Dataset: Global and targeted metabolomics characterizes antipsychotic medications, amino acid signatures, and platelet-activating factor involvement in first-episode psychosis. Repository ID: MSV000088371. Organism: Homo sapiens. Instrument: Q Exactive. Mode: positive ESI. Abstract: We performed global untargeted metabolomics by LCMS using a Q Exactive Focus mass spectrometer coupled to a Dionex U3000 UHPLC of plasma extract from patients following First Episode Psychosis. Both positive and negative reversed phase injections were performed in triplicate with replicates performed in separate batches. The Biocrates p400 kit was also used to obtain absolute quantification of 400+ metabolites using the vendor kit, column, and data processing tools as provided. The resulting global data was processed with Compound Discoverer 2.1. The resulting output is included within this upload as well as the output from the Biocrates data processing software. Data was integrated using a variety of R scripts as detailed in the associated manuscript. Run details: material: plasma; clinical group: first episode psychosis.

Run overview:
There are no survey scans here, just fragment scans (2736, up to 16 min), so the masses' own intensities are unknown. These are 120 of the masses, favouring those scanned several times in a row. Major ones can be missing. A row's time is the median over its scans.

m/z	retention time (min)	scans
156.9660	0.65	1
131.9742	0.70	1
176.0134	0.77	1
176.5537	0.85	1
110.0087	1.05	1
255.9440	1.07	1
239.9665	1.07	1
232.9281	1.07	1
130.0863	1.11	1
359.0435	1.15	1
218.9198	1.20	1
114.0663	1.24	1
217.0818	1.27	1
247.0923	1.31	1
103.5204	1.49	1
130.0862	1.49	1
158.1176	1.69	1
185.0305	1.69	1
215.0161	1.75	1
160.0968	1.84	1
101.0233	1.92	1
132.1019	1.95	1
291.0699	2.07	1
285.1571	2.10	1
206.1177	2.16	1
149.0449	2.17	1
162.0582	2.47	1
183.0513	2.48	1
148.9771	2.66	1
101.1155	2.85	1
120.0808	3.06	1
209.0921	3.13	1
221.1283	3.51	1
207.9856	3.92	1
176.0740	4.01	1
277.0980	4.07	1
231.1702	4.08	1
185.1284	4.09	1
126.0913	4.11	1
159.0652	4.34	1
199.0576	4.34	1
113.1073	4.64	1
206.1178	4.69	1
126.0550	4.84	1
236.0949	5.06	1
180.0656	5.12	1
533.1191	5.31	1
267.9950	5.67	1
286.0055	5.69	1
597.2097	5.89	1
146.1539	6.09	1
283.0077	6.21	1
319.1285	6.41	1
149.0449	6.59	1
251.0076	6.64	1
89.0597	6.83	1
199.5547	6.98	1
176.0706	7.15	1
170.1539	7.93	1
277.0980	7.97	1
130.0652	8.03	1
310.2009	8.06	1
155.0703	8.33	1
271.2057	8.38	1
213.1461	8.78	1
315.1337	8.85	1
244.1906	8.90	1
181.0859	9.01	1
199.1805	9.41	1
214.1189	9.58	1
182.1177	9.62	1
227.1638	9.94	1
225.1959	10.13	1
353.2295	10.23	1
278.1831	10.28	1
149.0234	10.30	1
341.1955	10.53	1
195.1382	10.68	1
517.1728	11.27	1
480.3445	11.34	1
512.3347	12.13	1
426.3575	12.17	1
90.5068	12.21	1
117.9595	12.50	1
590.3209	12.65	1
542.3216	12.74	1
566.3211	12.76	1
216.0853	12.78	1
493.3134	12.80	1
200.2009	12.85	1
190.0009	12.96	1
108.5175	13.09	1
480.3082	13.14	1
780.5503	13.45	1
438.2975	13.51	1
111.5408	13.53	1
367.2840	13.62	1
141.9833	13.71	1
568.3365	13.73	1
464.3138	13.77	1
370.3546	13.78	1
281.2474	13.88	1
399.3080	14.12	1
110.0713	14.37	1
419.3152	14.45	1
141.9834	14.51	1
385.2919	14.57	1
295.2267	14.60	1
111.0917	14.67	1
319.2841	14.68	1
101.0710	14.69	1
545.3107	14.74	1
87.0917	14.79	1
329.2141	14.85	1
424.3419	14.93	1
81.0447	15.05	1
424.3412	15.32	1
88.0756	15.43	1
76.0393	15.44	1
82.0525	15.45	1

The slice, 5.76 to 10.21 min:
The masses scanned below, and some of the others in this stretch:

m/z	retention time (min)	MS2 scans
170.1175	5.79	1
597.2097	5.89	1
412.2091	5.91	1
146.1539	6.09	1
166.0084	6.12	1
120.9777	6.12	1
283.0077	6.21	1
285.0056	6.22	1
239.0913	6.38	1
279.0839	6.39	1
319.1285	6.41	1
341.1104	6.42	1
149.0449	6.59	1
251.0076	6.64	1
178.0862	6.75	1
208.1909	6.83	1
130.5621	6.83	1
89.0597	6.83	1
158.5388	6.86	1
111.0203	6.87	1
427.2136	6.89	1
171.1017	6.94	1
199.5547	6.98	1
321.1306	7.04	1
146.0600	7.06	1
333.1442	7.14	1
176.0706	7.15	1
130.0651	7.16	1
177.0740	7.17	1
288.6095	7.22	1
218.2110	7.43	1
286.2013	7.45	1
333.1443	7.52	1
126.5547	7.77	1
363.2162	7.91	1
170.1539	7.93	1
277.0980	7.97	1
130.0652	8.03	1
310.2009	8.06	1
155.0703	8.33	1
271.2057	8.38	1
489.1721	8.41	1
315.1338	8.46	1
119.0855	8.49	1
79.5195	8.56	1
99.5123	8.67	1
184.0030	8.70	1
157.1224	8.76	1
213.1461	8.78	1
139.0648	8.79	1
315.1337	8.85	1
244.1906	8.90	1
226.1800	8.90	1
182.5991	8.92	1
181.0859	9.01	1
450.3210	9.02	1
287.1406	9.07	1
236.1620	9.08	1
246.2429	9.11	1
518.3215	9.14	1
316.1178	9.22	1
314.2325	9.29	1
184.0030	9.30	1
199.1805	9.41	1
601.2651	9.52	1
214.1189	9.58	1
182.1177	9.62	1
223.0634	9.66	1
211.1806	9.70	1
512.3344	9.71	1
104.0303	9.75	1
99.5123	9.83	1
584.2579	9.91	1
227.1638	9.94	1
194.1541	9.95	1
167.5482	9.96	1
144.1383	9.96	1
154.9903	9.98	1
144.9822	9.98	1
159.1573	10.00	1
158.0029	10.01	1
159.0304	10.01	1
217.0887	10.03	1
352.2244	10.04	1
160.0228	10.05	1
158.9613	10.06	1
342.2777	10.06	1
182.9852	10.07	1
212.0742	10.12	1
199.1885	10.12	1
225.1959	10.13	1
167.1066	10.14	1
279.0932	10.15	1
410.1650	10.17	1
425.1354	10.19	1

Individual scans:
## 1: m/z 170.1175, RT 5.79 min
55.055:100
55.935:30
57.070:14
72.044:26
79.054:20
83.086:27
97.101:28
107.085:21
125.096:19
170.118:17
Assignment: The ion is C9H16NO2+. Confidence 1.00.
Peak formulas, by exact mass: 55.055: C4H7+ loss of C5H9NO2; 57.070: C4H9+ loss of C5H7NO2; 72.044: C3H6NO+ loss of C6H10O; 79.054: C6H7+ loss of C3H9NO2; 83.086: C6H11+ loss of C3H5NO2; 97.101: C7H13+ loss of C2H3NO2; 107.085: C8H11+ loss of CH5NO2; 125.096: C8H13O+ loss of CH3NO; 170.118: C9H16NO2+ precursor

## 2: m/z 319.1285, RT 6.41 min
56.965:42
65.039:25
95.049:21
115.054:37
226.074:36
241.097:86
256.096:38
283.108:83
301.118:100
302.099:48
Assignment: Likely formula C16H18N2O5 ([M+H]+, ion C16H19N2O5+). Confidence 0.95.
Peak formulas, by exact mass: 65.039: C5H5+; 95.049: C6H7O+; 115.054: C9H7+; 226.074: C13H10N2O2+•; 241.097: C14H13N2O2+ loss of C2H6O3; 256.096: C15H14NO3+ loss of CH5NO2; 283.108: C16H15N2O3+ loss of 2 H2O; 301.118: C16H17N2O4+ loss of H2O
Ranked candidates for C16H18N2O5 [M+H]+: C=CC1=C(C)C(=O)NC1(O)C=C1NC(=O)C(CCC(=O)O)=C1C, p=0.07; C=CC1=C(C)C(O)(C=C2NC(=O)C(CCC(=O)O)=C2C)NC1=O, p=0.04; something else, p=0.89

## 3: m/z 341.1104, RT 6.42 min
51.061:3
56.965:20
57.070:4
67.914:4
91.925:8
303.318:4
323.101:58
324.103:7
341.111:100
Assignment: Elutes with scan 2, and together they fit one molecule, C16H18N2O5, as [M+H]+ there and [M+Na]+ here. That would make the ion C16H18N2NaO5+.
Peak formulas, by exact mass: 57.070: C4H9+; 323.101: C16H16N2NaO4+ loss of H2O; 341.111: C16H18N2NaO5+ precursor

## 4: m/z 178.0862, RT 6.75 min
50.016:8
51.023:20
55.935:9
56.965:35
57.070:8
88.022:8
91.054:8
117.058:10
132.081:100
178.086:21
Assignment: Likely formula C10H11NO2 ([M+H]+, ion C10H12NO2+). Confidence 0.95.
Peak formulas, by exact mass: 51.023: C4H3+ loss of C6H9NO2; 57.070: C4H9+ loss of C6H3NO2; 91.054: C7H7+ loss of C3H5NO2; 117.058: C8H7N+•; 132.081: C9H10N+ loss of CH2O2; 178.086: C10H12NO2+ precursor

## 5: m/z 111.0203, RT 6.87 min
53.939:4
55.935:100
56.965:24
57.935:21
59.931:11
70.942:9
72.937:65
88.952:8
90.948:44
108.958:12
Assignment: Reads as inorganic or metal-containing ion. Confidence 0.80.

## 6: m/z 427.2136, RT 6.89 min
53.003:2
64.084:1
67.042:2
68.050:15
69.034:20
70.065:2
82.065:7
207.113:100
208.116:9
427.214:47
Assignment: Likely Paliperidone, Cc1nc2n(c(=O)c1CCN1CCC(c3noc4cc(F)ccc34)CC1)CCCC2O (C23H27FN4O3, [M+H]+). Confidence 0.81.
Peak formulas, by exact mass: 68.050: C4H6N+; 69.034: C4H5O+; 82.065: C5H8N+; 207.113: C11H15N2O2+ from *CCc1c(C)nc2n(c1=O)CCCC2O; 427.214: C23H28FN4O3+ precursor
Ranked candidates for C23H27FN4O3 [M+H]+: Paliperidone, Cc1nc2n(c(=O)c1CCN1CCC(c3noc4cc(F)ccc34)CC1)CCCC2O, p=0.81; 7-Hydroxyrisperidone, Cc1nc2n(c(=O)c1CCN1CCC(c3noc4cc(F)ccc34)CC1)CC(O)CC2, p=0.12; something else, p=0.07

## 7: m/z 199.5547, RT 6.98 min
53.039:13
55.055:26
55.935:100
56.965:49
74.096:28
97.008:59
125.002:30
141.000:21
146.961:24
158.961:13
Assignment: Not annotated.

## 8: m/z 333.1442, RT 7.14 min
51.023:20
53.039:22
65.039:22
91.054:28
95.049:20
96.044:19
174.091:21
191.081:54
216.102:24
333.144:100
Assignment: The ion is C17H21N2O5+. Confidence 0.94.
Peak formulas, by exact mass: 51.023: C4H3+; 53.039: C4H5+; 65.039: C5H5+; 91.054: C7H7+; 95.049: C6H7O+; 96.044: C5H6NO+; 174.091: C11H12NO+ loss of C6H9NO4; 191.081: C10H11N2O2+ loss of C7H10O3; 216.102: C13H14NO2+ loss of C4H7NO3; 333.144: C17H21N2O5+ precursor
Ranked candidates for C17H20N2O5 [M+H]+: Cc1ccc2c(c1)N1C(=O)OCC1CCN(C(=O)CCC(=O)O)C2, p=0.15; something else, p=0.85

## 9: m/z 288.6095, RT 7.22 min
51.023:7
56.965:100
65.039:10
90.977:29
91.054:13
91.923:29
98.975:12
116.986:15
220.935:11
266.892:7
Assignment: Reads as inorganic or metal-containing ion. Confidence 0.80.

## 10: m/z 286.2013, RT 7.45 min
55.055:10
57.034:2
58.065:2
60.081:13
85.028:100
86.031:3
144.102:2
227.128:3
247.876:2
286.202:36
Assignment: The ion is C15H28NO4+. Confidence 1.00. Class: Fatty Acyls.
Peak formulas, by exact mass: 55.055: C4H7+; 60.081: C3H10N+; 85.028: C4H5O2+; 286.202: C15H28NO4+ precursor

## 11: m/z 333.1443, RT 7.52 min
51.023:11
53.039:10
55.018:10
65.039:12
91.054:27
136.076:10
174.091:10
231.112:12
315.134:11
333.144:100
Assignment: The ion is C17H21N2O5+. Confidence 0.90.
Peak formulas, by exact mass: 51.023: C4H3+; 53.039: C4H5+; 55.018: C3H3O+; 65.039: C5H5+; 91.054: C7H7+; 136.076: C8H10NO+ loss of C9H11NO4; 174.091: C11H12NO+ loss of C6H9NO4; 231.112: C13H15N2O2+ loss of C4H6O3; 315.134: C17H19N2O4+ loss of H2O; 333.144: C17H21N2O5+ precursor

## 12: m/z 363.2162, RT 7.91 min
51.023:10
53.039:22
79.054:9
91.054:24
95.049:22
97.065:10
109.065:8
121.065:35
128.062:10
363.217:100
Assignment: The ion is C21H31O5+. Confidence 1.00. Class: Steroids and steroid derivatives.
Peak formulas, by exact mass: 51.023: C4H3+; 53.039: C4H5+; 79.054: C6H7+; 91.054: C7H7+; 95.049: C6H7O+; 97.065: C6H9O+; 109.065: C7H9O+; 121.065: C8H9O+; 128.062: C10H8+•; 363.217: C21H31O5+ precursor

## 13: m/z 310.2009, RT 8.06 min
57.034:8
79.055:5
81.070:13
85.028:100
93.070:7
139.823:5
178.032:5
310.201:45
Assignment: The ion is C17H28NO4+. Confidence 1.00.
Peak formulas, by exact mass: 57.034: C3H5O+; 79.055: C6H7+; 81.070: C6H9+; 85.028: C4H5O2+; 93.070: C7H9+; 310.201: C17H28NO4+ precursor

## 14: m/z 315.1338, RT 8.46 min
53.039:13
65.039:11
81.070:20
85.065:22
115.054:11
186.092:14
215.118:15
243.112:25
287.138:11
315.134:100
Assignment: The ion is C17H19N2O4+. Confidence 0.98.
Peak formulas, by exact mass: 53.039: C4H5+; 65.039: C5H5+; 81.070: C6H9+; 85.065: C5H9O+; 115.054: C9H7+; 186.092: C12H12NO+ loss of C5H7NO3; 215.118: C13H15N2O+ loss of C4H4O3; 243.112: C14H15N2O2+ loss of C3H4O2; 287.138: C16H19N2O3+ loss of CO; 315.134: C17H19N2O4+ precursor

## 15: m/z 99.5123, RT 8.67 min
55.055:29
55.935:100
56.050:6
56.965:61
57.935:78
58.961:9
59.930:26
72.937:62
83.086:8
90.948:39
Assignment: Not annotated.

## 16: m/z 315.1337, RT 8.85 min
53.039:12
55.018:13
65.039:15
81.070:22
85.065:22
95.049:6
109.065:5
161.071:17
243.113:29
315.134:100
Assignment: The ion is C17H19N2O4+. Confidence 0.98.
Peak formulas, by exact mass: 53.039: C4H5+; 55.018: C3H3O+; 65.039: C5H5+; 81.070: C6H9+; 85.065: C5H9O+; 95.049: C6H7O+; 109.065: C7H9O+; 161.071: C9H9N2O+ loss of C8H10O3; 243.113: C14H15N2O2+ loss of C3H4O2; 315.134: C17H19N2O4+ precursor

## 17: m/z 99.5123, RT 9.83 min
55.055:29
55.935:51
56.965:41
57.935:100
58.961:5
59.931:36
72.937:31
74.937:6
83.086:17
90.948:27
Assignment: No annotation.

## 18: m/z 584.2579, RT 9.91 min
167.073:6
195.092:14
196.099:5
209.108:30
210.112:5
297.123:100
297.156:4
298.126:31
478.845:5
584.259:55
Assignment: Likely formula C33H34N4O6 ([M+H]+, ion C33H35N4O6+). What was isolated is the M+1 isotope of that ion. Confidence 0.80.

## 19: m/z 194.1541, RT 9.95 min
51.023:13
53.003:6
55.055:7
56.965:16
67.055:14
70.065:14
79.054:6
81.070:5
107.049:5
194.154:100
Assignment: Tentative composition C12H20NO+. Confidence 0.75.
Peak formulas, by exact mass: 51.023: C4H3+ loss of C8H17NO; 53.003: C3HO+ loss of C9H19N; 55.055: C4H7+ loss of C8H13NO; 67.055: C5H7+ loss of C7H13NO; 70.065: C4H8N+ loss of C8H12O; 79.054: C6H7+ loss of C6H13NO; 81.070: C6H9+ loss of C6H11NO; 107.049: C7H7O+ loss of C5H13N; 194.154: C12H20NO+ precursor

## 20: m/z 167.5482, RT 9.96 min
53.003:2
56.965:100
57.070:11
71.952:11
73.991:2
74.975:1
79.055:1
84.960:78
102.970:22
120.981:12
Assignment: Reads as inorganic or metal-containing ion. Confidence 0.80.

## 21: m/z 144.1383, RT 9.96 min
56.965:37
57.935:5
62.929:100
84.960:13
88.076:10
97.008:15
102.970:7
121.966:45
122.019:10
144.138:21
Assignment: Likely formula C8H17NO ([M+H]+, ion C8H18NO+). Some main peaks are unassigned, so the spectrum may be mixed.

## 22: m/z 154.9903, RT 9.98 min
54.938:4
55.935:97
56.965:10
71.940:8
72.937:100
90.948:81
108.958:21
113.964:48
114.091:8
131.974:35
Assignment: Reads as inorganic or metal-containing ion. Confidence 0.80.

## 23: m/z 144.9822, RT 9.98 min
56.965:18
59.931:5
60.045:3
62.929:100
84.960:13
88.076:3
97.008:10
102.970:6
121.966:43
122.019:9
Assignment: Reads as inorganic or metal-containing ion. This scan alone may not settle the call. Confidence 0.78.

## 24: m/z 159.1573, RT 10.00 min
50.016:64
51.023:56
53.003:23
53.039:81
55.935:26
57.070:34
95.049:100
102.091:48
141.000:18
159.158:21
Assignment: No confident match or formula.

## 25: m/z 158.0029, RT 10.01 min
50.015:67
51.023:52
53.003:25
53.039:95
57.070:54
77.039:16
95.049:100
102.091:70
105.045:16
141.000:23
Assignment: Unassigned.

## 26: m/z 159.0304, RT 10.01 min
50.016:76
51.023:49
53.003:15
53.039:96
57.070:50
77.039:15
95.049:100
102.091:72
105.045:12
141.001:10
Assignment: The ion is C6H8NO2S+. Confidence 0.98. Class: Benzene and substituted derivatives. What was isolated is the M+1 isotope of that ion.

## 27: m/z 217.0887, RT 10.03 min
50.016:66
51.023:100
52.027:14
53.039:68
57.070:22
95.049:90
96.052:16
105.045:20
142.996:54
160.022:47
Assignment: Low-mass fragments fit 95.049 C6H7O+, 57.070 C4H9+, 53.039 C4H5+, 51.023 C4H3+. Formula candidates: C10H17O3S+, score 0.14.

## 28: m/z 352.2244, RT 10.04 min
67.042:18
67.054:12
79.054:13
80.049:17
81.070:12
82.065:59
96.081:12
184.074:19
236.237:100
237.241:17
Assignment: The ion is C16H35NO5P+. Confidence 1.00. Class: Organic phosphoric acids and derivatives.
Peak formulas, by exact mass: 67.054: C5H7+; 79.054: C6H7+; 80.049: C5H6N+; 81.070: C6H9+; 82.065: C5H8N+; 96.081: C6H10N+; 184.074: C5H15NO4P+ loss of C11H20O

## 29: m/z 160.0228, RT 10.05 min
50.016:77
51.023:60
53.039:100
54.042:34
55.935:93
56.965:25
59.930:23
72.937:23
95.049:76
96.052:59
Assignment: No confident match or formula.

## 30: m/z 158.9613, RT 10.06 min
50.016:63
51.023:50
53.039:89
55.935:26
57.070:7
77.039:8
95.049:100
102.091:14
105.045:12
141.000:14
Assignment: Not annotated.

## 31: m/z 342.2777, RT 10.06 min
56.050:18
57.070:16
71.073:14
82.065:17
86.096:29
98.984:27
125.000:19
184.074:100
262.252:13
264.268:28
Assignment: Low-mass fragments fit 86.096 C5H12N+, 82.065 C5H8N+, 57.070 C4H9+, 56.050 C3H6N+.

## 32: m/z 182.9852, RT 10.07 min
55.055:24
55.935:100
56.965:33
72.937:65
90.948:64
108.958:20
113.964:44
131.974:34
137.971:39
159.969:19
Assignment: Reads as inorganic or metal-containing ion. Confidence 0.80.

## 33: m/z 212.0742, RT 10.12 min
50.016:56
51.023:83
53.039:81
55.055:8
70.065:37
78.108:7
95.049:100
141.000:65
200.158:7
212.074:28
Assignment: Tentative composition C10H14NO2S+. Confidence 0.54.
Peak formulas, by exact mass: 50.016: C4H2+•; 51.023: C4H3+ loss of C6H11NO2S; 53.039: C4H5+ loss of C6H9NO2S; 55.055: C4H7+ loss of C6H7NO2S; 70.065: C4H8N+ loss of C6H6O2S; 95.049: C6H7O+ loss of C4H7NOS; 141.000: C6H5O2S+ loss of C4H9N; 212.074: C10H14NO2S+ precursor
Ranked candidates for C10H13NO2S [M+H]+: 1-(benzenesulfonyl)pyrrolidine, O=S(=O)(c1ccccc1)N1CCCC1, p=0.44; something else, p=0.56

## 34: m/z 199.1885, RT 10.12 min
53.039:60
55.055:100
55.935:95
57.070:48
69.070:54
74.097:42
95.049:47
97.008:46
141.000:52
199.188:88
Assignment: Likely formula C12H23NO ([M+H]+, ion C12H24NO+). What was isolated is the M+1 isotope of that ion. Confidence 0.92.

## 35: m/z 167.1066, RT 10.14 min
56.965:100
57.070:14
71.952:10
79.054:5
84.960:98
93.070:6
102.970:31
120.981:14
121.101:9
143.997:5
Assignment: Tentative composition C10H15O2+. The call may need more than this one scan. Some main peaks are unassigned, so the spectrum may be mixed.

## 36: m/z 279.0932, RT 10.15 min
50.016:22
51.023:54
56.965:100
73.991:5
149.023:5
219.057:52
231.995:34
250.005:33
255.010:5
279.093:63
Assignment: The ion is C18H16OP+. Some main peaks are unassigned, so the spectrum may be mixed.

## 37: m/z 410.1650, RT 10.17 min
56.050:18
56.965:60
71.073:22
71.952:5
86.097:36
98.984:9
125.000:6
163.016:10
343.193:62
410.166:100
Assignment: Low-mass fragments fit 86.097 C5H12N+, 56.050 C3H6N+. Commonly read as 86.097 (leucine or isoleucine immonium), though other structures fit.

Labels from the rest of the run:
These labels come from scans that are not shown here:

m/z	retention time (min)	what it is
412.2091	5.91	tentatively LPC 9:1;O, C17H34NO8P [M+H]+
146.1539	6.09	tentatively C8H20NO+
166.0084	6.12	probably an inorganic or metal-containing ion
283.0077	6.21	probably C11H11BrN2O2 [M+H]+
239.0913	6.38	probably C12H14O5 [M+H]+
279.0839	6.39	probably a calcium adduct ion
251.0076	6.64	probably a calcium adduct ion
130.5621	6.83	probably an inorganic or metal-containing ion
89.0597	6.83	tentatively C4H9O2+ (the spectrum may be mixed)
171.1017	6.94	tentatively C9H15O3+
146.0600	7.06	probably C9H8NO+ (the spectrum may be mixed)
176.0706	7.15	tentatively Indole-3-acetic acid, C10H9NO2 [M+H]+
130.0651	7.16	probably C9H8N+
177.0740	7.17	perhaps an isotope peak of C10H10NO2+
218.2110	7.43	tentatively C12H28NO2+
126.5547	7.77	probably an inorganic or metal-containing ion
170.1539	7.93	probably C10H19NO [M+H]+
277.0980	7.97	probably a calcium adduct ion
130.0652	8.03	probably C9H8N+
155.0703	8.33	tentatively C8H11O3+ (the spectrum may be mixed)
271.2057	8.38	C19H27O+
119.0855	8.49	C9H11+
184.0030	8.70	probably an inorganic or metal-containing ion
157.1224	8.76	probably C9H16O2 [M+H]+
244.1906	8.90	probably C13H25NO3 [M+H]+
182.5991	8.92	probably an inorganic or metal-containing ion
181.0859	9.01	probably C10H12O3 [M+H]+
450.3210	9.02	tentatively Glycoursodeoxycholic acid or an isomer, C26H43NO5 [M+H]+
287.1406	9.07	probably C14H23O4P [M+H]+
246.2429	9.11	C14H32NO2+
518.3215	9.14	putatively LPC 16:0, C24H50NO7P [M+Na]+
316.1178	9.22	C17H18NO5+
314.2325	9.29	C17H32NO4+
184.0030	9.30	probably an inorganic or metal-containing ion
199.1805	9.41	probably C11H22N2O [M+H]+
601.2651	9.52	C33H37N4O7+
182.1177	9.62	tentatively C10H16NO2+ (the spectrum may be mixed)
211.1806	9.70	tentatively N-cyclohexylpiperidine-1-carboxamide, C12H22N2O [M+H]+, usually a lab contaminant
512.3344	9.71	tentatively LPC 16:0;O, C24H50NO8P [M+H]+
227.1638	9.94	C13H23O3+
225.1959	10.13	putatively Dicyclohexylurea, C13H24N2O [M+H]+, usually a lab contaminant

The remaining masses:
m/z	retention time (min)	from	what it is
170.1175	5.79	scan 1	C9H16NO2+
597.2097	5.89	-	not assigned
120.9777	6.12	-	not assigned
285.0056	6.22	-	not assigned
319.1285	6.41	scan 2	probably C16H18N2O5 [M+H]+
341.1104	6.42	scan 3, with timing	probably [M+Na]+ of the molecule that gives 319.1285 (C16H18N2O5)
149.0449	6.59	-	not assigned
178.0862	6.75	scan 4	probably C10H11NO2 [M+H]+
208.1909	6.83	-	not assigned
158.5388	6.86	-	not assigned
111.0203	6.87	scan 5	probably an inorganic or metal-containing ion
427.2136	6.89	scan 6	likely Paliperidone, C23H27FN4O3 [M+H]+
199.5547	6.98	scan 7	not assigned
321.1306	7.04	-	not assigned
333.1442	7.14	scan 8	C17H21N2O5+
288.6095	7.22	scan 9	probably an inorganic or metal-containing ion
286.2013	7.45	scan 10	C15H28NO4+
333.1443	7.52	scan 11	C17H21N2O5+
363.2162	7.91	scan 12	C21H31O5+
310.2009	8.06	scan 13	C17H28NO4+
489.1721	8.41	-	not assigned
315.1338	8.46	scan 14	C17H19N2O4+
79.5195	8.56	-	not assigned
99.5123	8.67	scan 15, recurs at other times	not assigned (perhaps background, or a peak's tail)
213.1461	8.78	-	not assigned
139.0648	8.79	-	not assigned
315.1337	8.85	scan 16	C17H19N2O4+
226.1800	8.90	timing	probably [M+H-H2O]+ of the molecule that gives 244.1906 (C13H25NO3)
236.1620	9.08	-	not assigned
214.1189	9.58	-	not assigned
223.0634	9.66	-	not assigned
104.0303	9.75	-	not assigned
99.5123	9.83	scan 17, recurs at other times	not assigned (perhaps background, or a peak's tail)
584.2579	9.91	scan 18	perhaps an isotope peak of C33H35N4O6+
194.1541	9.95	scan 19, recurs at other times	tentatively C12H20NO+ (perhaps background, or a peak's tail)
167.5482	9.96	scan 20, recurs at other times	probably an inorganic or metal-containing ion (perhaps background, or a peak's tail)
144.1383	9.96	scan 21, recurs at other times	probably C8H17NO [M+H]+ (the spectrum may be mixed) (perhaps background, or a peak's tail)
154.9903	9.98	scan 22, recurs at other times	probably an inorganic or metal-containing ion (perhaps background, or a peak's tail)
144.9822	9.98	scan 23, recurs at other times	probably an inorganic or metal-containing ion (perhaps background, or a peak's tail)
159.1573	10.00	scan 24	not assigned
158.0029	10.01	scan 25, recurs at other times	not assigned (perhaps background, or a peak's tail)
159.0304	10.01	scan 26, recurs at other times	perhaps an isotope peak of C6H8NO2S+ (perhaps background, or a peak's tail)
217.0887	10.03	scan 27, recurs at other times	not assigned (perhaps background, or a peak's tail)
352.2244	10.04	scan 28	C16H35NO5P+
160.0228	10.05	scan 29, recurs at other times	not assigned (perhaps background, or a peak's tail)
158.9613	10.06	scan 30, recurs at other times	not assigned (perhaps background, or a peak's tail)
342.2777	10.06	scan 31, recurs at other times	not assigned (perhaps background, or a peak's tail)
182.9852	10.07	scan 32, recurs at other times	probably an inorganic or metal-containing ion (perhaps background, or a peak's tail)
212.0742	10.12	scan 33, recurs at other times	tentatively C10H14NO2S+ (perhaps background, or a peak's tail)
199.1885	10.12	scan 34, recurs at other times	perhaps an isotope peak of C12H24NO+ (perhaps background, or a peak's tail)
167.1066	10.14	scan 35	tentatively C10H15O2+ (the spectrum may be mixed)
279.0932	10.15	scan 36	probably C18H16OP+ (the spectrum may be mixed)
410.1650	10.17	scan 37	not assigned
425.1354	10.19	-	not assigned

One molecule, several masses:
- At 6.41 min, 2 masses probably come from one molecule, C16H18N2O5: 319.1285 [M+H]+ and 341.1104 [M+Na]+.
- At 8.90 min, 2 masses probably come from one molecule, C13H25NO3: 244.1906 [M+H]+ and 226.1800 [M+H-H2O]+.